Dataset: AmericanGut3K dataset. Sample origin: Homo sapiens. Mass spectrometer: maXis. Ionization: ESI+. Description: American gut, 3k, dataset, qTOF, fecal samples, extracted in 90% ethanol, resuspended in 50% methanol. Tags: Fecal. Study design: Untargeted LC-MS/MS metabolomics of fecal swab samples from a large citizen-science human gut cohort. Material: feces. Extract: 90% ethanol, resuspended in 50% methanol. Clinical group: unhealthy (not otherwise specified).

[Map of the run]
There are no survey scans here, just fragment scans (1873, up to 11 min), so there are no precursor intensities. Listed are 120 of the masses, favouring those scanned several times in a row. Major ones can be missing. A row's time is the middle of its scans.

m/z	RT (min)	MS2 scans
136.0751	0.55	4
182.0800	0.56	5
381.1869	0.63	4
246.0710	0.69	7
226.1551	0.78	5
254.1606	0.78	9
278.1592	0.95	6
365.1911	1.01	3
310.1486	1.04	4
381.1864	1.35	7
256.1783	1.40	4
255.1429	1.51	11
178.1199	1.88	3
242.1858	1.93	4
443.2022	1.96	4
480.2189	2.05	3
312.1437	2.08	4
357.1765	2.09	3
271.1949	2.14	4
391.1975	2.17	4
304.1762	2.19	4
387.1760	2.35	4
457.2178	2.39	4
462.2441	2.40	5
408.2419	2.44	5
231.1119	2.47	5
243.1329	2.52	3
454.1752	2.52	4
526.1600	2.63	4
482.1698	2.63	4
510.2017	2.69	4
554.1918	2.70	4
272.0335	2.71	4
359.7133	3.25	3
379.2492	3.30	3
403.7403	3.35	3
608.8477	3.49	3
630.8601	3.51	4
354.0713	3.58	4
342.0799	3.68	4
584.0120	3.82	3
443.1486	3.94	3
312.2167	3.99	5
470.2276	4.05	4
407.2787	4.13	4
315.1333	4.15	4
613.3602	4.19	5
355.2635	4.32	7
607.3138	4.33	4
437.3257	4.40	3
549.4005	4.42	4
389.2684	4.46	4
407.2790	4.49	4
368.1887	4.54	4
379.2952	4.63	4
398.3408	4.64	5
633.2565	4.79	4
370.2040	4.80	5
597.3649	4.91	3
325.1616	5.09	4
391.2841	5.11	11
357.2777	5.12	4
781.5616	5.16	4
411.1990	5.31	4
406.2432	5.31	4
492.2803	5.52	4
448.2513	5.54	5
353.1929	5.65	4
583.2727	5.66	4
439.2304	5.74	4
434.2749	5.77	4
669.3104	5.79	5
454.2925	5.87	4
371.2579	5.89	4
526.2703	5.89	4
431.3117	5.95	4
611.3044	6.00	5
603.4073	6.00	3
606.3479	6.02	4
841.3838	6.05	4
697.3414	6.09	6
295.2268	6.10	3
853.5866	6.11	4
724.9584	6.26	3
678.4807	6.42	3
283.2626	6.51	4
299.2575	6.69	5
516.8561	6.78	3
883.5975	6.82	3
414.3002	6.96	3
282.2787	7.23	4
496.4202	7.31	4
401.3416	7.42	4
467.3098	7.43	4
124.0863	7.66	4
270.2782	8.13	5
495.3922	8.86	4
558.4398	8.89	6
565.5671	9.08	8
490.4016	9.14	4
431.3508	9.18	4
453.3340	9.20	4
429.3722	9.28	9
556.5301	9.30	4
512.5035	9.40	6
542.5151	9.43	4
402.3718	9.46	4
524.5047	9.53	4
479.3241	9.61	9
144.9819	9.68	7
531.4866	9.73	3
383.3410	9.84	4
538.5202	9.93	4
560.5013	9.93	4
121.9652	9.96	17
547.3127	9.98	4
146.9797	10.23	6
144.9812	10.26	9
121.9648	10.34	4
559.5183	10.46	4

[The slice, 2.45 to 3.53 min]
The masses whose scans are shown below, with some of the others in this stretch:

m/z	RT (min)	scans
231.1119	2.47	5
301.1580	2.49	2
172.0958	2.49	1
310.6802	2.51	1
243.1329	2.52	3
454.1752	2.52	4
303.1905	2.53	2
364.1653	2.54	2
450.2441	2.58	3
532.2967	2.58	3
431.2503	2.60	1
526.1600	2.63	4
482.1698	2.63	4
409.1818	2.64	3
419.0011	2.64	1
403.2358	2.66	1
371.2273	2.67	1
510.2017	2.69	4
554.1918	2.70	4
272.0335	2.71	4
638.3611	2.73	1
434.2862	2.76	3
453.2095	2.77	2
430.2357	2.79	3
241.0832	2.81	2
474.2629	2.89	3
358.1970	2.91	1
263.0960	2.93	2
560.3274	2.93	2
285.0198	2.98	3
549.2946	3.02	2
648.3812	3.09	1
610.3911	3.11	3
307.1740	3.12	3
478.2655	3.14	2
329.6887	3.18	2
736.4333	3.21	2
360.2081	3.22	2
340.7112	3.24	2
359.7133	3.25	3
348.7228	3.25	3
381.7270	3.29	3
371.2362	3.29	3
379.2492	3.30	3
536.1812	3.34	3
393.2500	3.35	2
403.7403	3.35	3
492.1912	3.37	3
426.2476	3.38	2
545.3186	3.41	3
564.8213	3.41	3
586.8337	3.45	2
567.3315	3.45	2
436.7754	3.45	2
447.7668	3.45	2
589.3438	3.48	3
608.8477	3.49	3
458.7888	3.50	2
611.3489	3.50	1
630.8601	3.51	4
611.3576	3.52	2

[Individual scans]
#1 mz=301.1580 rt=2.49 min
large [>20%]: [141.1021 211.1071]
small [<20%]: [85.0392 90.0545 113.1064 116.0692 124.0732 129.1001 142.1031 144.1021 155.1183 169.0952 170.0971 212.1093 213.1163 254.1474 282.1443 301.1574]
Formula candidates: C14H25N2O3S+, score 0.57. The first would be C14H24N2O3S as [M+H]+. Assuming C14H25N2O3S+: assigned ions: 211.1071 C10H15N2O3+, 169.0952 C8H13N2O2+, 141.1021 C7H13N2O+, 113.1064 C6H13N2+, 90.0545 C3H8NO2+, 85.0392 C3H5N2O+.

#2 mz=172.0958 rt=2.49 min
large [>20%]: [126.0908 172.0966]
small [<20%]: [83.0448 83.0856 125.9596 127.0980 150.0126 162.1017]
Ion C8H14NO3+, likely [M+H]+ of C8H13NO3; structure open. Class: Carboxylic acids and derivatives. A better scan would help confirm this.
Annotated peaks:
83.0856 C6H11+
126.0908 C7H12NO+
172.0966 precursor

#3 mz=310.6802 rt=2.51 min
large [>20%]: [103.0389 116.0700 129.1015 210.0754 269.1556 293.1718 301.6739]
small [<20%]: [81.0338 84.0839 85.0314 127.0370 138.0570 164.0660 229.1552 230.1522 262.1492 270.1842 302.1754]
Fragments with one fitting formula: 103.0389 C4H7O3+, 81.0338 C5H5O+.

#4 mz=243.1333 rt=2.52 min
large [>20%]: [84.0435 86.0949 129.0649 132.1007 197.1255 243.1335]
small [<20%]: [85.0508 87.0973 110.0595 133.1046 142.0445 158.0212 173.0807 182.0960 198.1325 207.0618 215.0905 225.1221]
Ion C11H19N2O4+, likely [M+H]+ of C11H18N2O4; structure open. Class: Carboxylic acids and derivatives.
Structure candidates for C11H18N2O4 [M+H]+, most likely first:
3-(5-butan-2-yl-3,6-dioxopiperazin-2-yl)propanoic acid, CCC(C)C1NC(=O)C(CCC(=O)O)NC1=O 0.07
PyroglutamylIsoleucine, CCC(C)C(NC(=O)C1CCC(=O)N1)C(=O)O 0.06
Pyroglutamylleucine, CC(C)CC(NC(=O)C1CCC(=O)N1)C(=O)O 0.05
other 0.82
Annotated peaks:
84.0435 C4H6NO+
86.0949 C5H12N+
110.0595 C6H8NO+
129.0649 C5H9N2O2+
132.1007 C6H14NO2+
173.0807 C8H13O4+
225.1221 C11H17N2O3+
243.1335 precursor

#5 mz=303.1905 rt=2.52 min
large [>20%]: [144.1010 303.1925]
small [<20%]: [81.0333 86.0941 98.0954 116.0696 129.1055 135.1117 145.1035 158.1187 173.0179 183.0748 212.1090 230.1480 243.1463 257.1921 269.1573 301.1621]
Ion C14H27N2O5+, likely [M+H]+ of C14H26N2O5; structure open. A better scan would help confirm this.
Annotated peaks:
98.0954 C6H12N+
116.0696 C5H10NO2+
144.1010 C7H14NO2+
303.1925 precursor

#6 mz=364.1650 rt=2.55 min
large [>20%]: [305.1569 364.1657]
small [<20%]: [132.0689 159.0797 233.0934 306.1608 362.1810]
Ion formula probably C21H22N3O3+. A better scan would help confirm this.

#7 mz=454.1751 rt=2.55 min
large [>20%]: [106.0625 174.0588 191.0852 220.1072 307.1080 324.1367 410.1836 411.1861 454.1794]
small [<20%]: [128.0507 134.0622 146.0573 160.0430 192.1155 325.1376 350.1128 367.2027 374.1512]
Ion C19H28N5O6S+, likely [M+H]+ of C19H27N5O6S; structure open.
Annotated peaks:
134.0622 C5H12NOS+
160.0430 C6H10NO2S+
174.0588 C7H12NO2S+
192.1155 C7H18N3OS+
220.1072 C11H14N3O2+
324.1367 C15H22N3O3S+
410.1836 C18H28N5O4S+

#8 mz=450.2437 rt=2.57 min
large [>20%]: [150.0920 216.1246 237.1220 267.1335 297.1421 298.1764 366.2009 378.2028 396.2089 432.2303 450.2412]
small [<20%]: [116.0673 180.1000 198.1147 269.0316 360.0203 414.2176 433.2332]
Losses from the precursor: H2O to 432.2303, 3 H2O to 396.2089.

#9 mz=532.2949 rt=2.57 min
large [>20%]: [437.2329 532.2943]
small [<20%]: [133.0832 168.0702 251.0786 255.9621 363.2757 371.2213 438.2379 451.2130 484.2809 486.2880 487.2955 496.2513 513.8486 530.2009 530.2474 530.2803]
Ion formula probably C22H46NO13+. Another ion of the same compound would help confirm this.
Annotated peaks:
437.2329 C20H37O10+
451.2130 C20H35O11+
486.2880 C21H44NO11+
532.2943 precursor

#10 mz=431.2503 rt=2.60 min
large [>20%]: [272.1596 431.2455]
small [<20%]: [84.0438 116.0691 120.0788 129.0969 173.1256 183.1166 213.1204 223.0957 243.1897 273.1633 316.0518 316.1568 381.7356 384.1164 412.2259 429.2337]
Ion formula probably C19H35N4O7+. A better scan would help confirm this.

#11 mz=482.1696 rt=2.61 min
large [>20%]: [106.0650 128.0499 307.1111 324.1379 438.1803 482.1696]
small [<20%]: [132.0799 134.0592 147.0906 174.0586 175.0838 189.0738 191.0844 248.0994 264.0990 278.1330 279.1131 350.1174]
Ion C20H28N5O7S+, likely [M+H]+ of C20H27N5O7S; structure open.
Annotated peaks:
106.0650 C7H8N+
128.0499 C9H6N+
132.0799 C9H10N+
134.0592 C8H8NO+
147.0906 C9H11N2+
174.0586 C7H12NO2S+
307.1111 C15H19N2O3S+
324.1379 C15H22N3O3S+
438.1803 C19H28N5O5S+
482.1696 precursor

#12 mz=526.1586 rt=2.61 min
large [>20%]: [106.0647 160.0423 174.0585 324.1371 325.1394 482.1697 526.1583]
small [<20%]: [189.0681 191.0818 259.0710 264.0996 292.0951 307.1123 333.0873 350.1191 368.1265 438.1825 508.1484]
Ion formula probably C21H28N5O9S+.
Annotated peaks:
106.0647 C7H8N+
160.0423 C6H10NO2S+
174.0585 C7H12NO2S+
191.0818 C10H11N2O2+
368.1265 C16H22N3O5S+
438.1825 C20H28N3O8+
482.1697 C20H28N5O7S+
508.1484 C21H26N5O8S+
526.1583 precursor

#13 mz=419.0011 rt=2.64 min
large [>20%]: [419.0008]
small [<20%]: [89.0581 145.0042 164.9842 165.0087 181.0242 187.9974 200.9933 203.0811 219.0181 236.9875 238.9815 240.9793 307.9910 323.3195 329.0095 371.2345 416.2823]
Ion formula probably C12H19Cl3NaO8+. A better scan would help confirm this.

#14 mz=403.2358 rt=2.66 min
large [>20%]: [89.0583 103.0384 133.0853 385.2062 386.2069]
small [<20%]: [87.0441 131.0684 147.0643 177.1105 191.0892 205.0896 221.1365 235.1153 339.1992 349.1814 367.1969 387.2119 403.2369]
Likely magnesium adduct ion: MgC14H36N4O6Na+.

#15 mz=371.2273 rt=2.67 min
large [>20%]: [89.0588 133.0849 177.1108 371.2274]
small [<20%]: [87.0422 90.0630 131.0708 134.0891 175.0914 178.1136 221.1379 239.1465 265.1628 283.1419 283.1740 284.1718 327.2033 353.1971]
Likely Octaethylene glycol, OCCOCCOCCOCCOCCOCCOCCOCCO (C16H34O9, [M+H]+). Class: Organooxygen compounds.
Structure candidates for C16H34O9 [M+H]+, most likely first:
Octaethylene glycol, OCCOCCOCCOCCOCCOCCOCCOCCO 0.85
other 0.15
Annotated peaks:
89.0588 C4H9O2+ (piece *CCOCCO)
133.0849 C6H13O3+ (piece *CCOCCOCCO)
177.1108 C8H17O4+ (piece *CCOCCOCCOCCO)
221.1379 C10H21O5+ (piece *CCOCCOCCOCCOCCO)
283.1740 C12H27O7+ (piece *OCCOCCOCCOCCOCCOCCO)
371.2274 precursor

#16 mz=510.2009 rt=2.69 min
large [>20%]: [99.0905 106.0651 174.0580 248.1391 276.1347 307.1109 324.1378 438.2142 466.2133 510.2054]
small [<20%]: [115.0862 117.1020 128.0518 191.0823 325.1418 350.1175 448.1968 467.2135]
Ion formula probably C22H32N5O7S+.
Annotated peaks:
99.0905 C5H11N2+
106.0651 C7H8N+
115.0862 C5H11N2O+
117.1020 C5H13N2O+
128.0518 C6H10NS+
174.0580 C7H12NO2S+
248.1391 C13H18N3O2+
307.1109 C15H19N2O3S+
438.2142 C20H32N5O4S+
448.1968 C21H30N5O4S+
466.2133 C21H32N5O5S+

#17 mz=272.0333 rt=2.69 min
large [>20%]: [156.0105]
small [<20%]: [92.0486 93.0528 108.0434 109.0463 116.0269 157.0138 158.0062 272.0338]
[M+H]+ of C9H10N4O2S2; best candidate, uncertain: sulfamethizole, Cc1nnc(NS(=O)(=O)c2ccc(N)cc2)s1. What was isolated is the M+1 isotope of that ion.

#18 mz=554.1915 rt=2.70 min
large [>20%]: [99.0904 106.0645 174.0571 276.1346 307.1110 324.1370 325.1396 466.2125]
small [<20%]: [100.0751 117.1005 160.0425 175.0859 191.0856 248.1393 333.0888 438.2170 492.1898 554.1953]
Ion C23H32N5O9S+, likely [M+H]+ of C23H31N5O9S; structure open. Class: Carboxylic acids and derivatives.
Structure candidates for C23H31N5O9S [M+H]+, most likely first:
CCN(CCNC(=O)NC(C(=O)NC(C(=O)O)C1NC(C(=O)O)C(C)(C)S1)c1ccccc1)C(=O)C(=O)O 0.28
other 0.72
Annotated peaks:
99.0904 C5H11N2+
100.0751 C5H10NO+
106.0645 C7H8N+
160.0425 C6H10NO2S+
174.0571 C7H12NO2S+
175.0859 C10H11N2O+
191.0856 C15H11+
438.2170 C20H32N5O4S+
492.1898 C22H30N5O6S+
554.1953 precursor

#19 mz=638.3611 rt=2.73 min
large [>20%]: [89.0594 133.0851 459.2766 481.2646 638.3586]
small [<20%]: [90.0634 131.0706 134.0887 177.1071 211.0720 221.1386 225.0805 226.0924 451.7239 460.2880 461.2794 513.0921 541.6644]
The ion is C26H56NO16+. Class: Organooxygen compounds.
Annotated peaks:
89.0594 C4H9O2+
131.0706 C6H11O3+
133.0851 C6H13O3+
221.1386 C10H21O5+
226.0924 C7H16NO7+
459.2766 C20H43O11+
460.2880 C23H42NO8+
638.3586 precursor

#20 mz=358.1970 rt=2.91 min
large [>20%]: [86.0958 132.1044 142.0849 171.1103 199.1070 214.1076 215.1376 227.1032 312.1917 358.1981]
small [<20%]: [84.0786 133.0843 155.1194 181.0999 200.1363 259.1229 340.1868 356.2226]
Ion C16H28N3O6+, likely [M+H]+ of C16H27N3O6; structure open. Class: Carboxylic acids and derivatives.
Annotated peaks:
86.0958 C5H12N+
133.0843 C6H13O3+
142.0849 C7H12NO2+
181.0999 C14H13+
199.1070 C9H15N2O3+
214.1076 C10H16NO4+
215.1376 C10H19N2O3+
227.1032 C10H15N2O4+
312.1917 C15H26N3O4+
340.1868 C16H26N3O5+
358.1981 precursor

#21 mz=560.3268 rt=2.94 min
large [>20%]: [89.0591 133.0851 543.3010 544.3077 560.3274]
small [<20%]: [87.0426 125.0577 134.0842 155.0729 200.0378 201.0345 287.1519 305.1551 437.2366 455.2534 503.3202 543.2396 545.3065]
Ion C24H50NO13+, likely [M+NH4]+ of C24H46O13; structure open.
Structure candidates for C24H46O13 [M+NH4]+, most likely first:
OCCOCCOCCOCCOCCOC1COC2C(OCCOCCOCCOCCO)COC12 (in silico) 0.09
OCCOCCOCCOCCOCCOC=COC=COCCOCCOCCOCCOCCO (in silico) 0.07
other 0.84
Annotated peaks:
87.0426 C4H7O2+
89.0591 C4H9O2+
133.0851 C6H13O3+
200.0378 C4H10NO8+
543.3010 C24H47O13+
560.3274 precursor

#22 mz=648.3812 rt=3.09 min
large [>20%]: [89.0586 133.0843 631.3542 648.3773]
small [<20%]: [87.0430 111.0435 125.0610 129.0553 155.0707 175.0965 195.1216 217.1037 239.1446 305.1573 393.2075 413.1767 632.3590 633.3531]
Ion C28H58NO15+, likely [M+NH4]+ of C28H54O15; structure open.
Structure candidates for C28H54O15 [M+NH4]+, most likely first:
OCCOCCOCCOCCOCCOCCOC1COC2C(OCCOCCOCCOCCOCCO)COC12 (in silico) 0.08
O=C(O)CCCCC(=O)OCCOCCOCCOCCOCCOCCOCCOCCOCCOCCOCCO 0.05
other 0.87
Annotated peaks:
87.0430 C4H7O2+
89.0586 C4H9O2+
111.0435 C6H7O2+
129.0553 C6H9O3+
133.0843 C6H13O3+
155.0707 C8H11O3+
175.0965 C8H15O4+
195.1216 C8H19O5+
305.1573 C14H25O7+
631.3542 C28H55O15+
648.3773 precursor

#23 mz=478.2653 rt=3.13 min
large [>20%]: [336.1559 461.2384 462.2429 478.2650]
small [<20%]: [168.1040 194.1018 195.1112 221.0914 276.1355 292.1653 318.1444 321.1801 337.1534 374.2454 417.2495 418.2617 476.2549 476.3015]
Losses from the precursor: NH3 to 461.2384.

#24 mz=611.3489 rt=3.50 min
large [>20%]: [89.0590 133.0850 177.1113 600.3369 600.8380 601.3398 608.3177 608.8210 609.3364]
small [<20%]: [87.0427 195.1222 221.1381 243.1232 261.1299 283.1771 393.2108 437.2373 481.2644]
Ion formula probably C34H52NaO8+. A better scan would help confirm this.

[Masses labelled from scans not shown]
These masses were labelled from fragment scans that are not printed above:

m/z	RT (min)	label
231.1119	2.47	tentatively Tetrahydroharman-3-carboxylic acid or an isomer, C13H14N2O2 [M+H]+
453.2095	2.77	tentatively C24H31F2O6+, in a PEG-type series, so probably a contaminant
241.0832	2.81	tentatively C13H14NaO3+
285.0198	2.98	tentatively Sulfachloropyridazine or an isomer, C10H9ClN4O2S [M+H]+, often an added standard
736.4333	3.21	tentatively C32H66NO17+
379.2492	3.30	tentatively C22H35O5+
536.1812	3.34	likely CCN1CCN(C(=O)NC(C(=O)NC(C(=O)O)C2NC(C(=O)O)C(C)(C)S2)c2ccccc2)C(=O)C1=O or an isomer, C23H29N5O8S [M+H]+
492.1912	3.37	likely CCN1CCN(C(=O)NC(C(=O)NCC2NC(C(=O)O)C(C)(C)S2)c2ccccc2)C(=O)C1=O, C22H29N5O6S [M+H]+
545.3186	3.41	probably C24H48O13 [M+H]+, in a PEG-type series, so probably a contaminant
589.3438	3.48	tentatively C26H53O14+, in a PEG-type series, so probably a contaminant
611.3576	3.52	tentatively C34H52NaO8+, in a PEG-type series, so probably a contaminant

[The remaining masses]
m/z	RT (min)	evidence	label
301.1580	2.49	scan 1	unknown
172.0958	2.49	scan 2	probably C8H13NO3 [M+H]+
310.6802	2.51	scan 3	unknown
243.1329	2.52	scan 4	probably C11H18N2O4 [M+H]+
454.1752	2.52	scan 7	probably C19H27N5O6S [M+H]+
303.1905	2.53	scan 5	probably C14H26N2O5 [M+H]+
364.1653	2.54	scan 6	tentatively C21H22N3O3+
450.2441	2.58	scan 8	unknown
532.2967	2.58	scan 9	tentatively C22H46NO13+
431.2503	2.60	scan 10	tentatively C19H35N4O7+
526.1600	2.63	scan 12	tentatively C21H28N5O9S+
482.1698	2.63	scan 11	probably C20H27N5O7S [M+H]+
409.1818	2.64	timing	probably [M+K]+ of the molecule that gives 371.2273 (likely Octaethylene glycol), usually a lab contaminant
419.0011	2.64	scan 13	tentatively C12H19Cl3NaO8+
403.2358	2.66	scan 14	probably a magnesium adduct ion
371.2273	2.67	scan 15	likely Octaethylene glycol, C16H34O9 [M+H]+, usually a lab contaminant
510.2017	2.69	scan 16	tentatively C22H32N5O7S+
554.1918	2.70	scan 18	probably C23H31N5O9S [M+H]+
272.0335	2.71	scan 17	perhaps an isotope peak of C9H11N4O2S2+
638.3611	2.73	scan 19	C26H56NO16+
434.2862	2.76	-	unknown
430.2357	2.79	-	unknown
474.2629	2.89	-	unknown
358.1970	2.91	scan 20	probably C16H27N3O6 [M+H]+
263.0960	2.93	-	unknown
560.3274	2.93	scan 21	probably C24H46O13 [M+NH4]+
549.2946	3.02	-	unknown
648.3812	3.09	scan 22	probably C28H54O15 [M+NH4]+
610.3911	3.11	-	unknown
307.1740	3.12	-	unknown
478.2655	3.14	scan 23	unknown
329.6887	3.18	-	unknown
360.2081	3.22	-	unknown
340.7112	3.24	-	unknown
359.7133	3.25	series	likely a PEG-type polymer or detergent, in a series 44.026 Da apart in neutral mass
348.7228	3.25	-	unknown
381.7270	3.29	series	likely a PEG-type polymer or detergent, in a series 44.026 Da apart in neutral mass
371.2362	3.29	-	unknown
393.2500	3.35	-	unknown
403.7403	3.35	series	likely a PEG-type polymer or detergent, in a series 44.026 Da apart in neutral mass
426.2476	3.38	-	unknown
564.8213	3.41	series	likely a PEG-type polymer or detergent, in a series 44.026 Da apart in neutral mass
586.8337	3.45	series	likely a PEG-type polymer or detergent, in a series 44.026 Da apart in neutral mass
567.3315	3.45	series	likely a PEG-type polymer or detergent, in a series 44.026 Da apart in neutral mass
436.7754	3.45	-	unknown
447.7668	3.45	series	likely a PEG-type polymer or detergent, in a series 44.026 Da apart in neutral mass
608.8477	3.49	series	likely a PEG-type polymer or detergent, in a series 44.026 Da apart in neutral mass
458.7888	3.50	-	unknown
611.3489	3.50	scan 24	tentatively C34H52NaO8+, in a PEG-type series, so probably a contaminant
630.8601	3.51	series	likely a PEG-type polymer or detergent, in a series 44.026 Da apart in neutral mass

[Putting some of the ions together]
- At 2.67 min, 2 masses probably come from one molecule, likely Octaethylene glycol (C16H34O9), usually a lab contaminant: 371.2273 [M+H]+ and 409.1818 [M+K]+.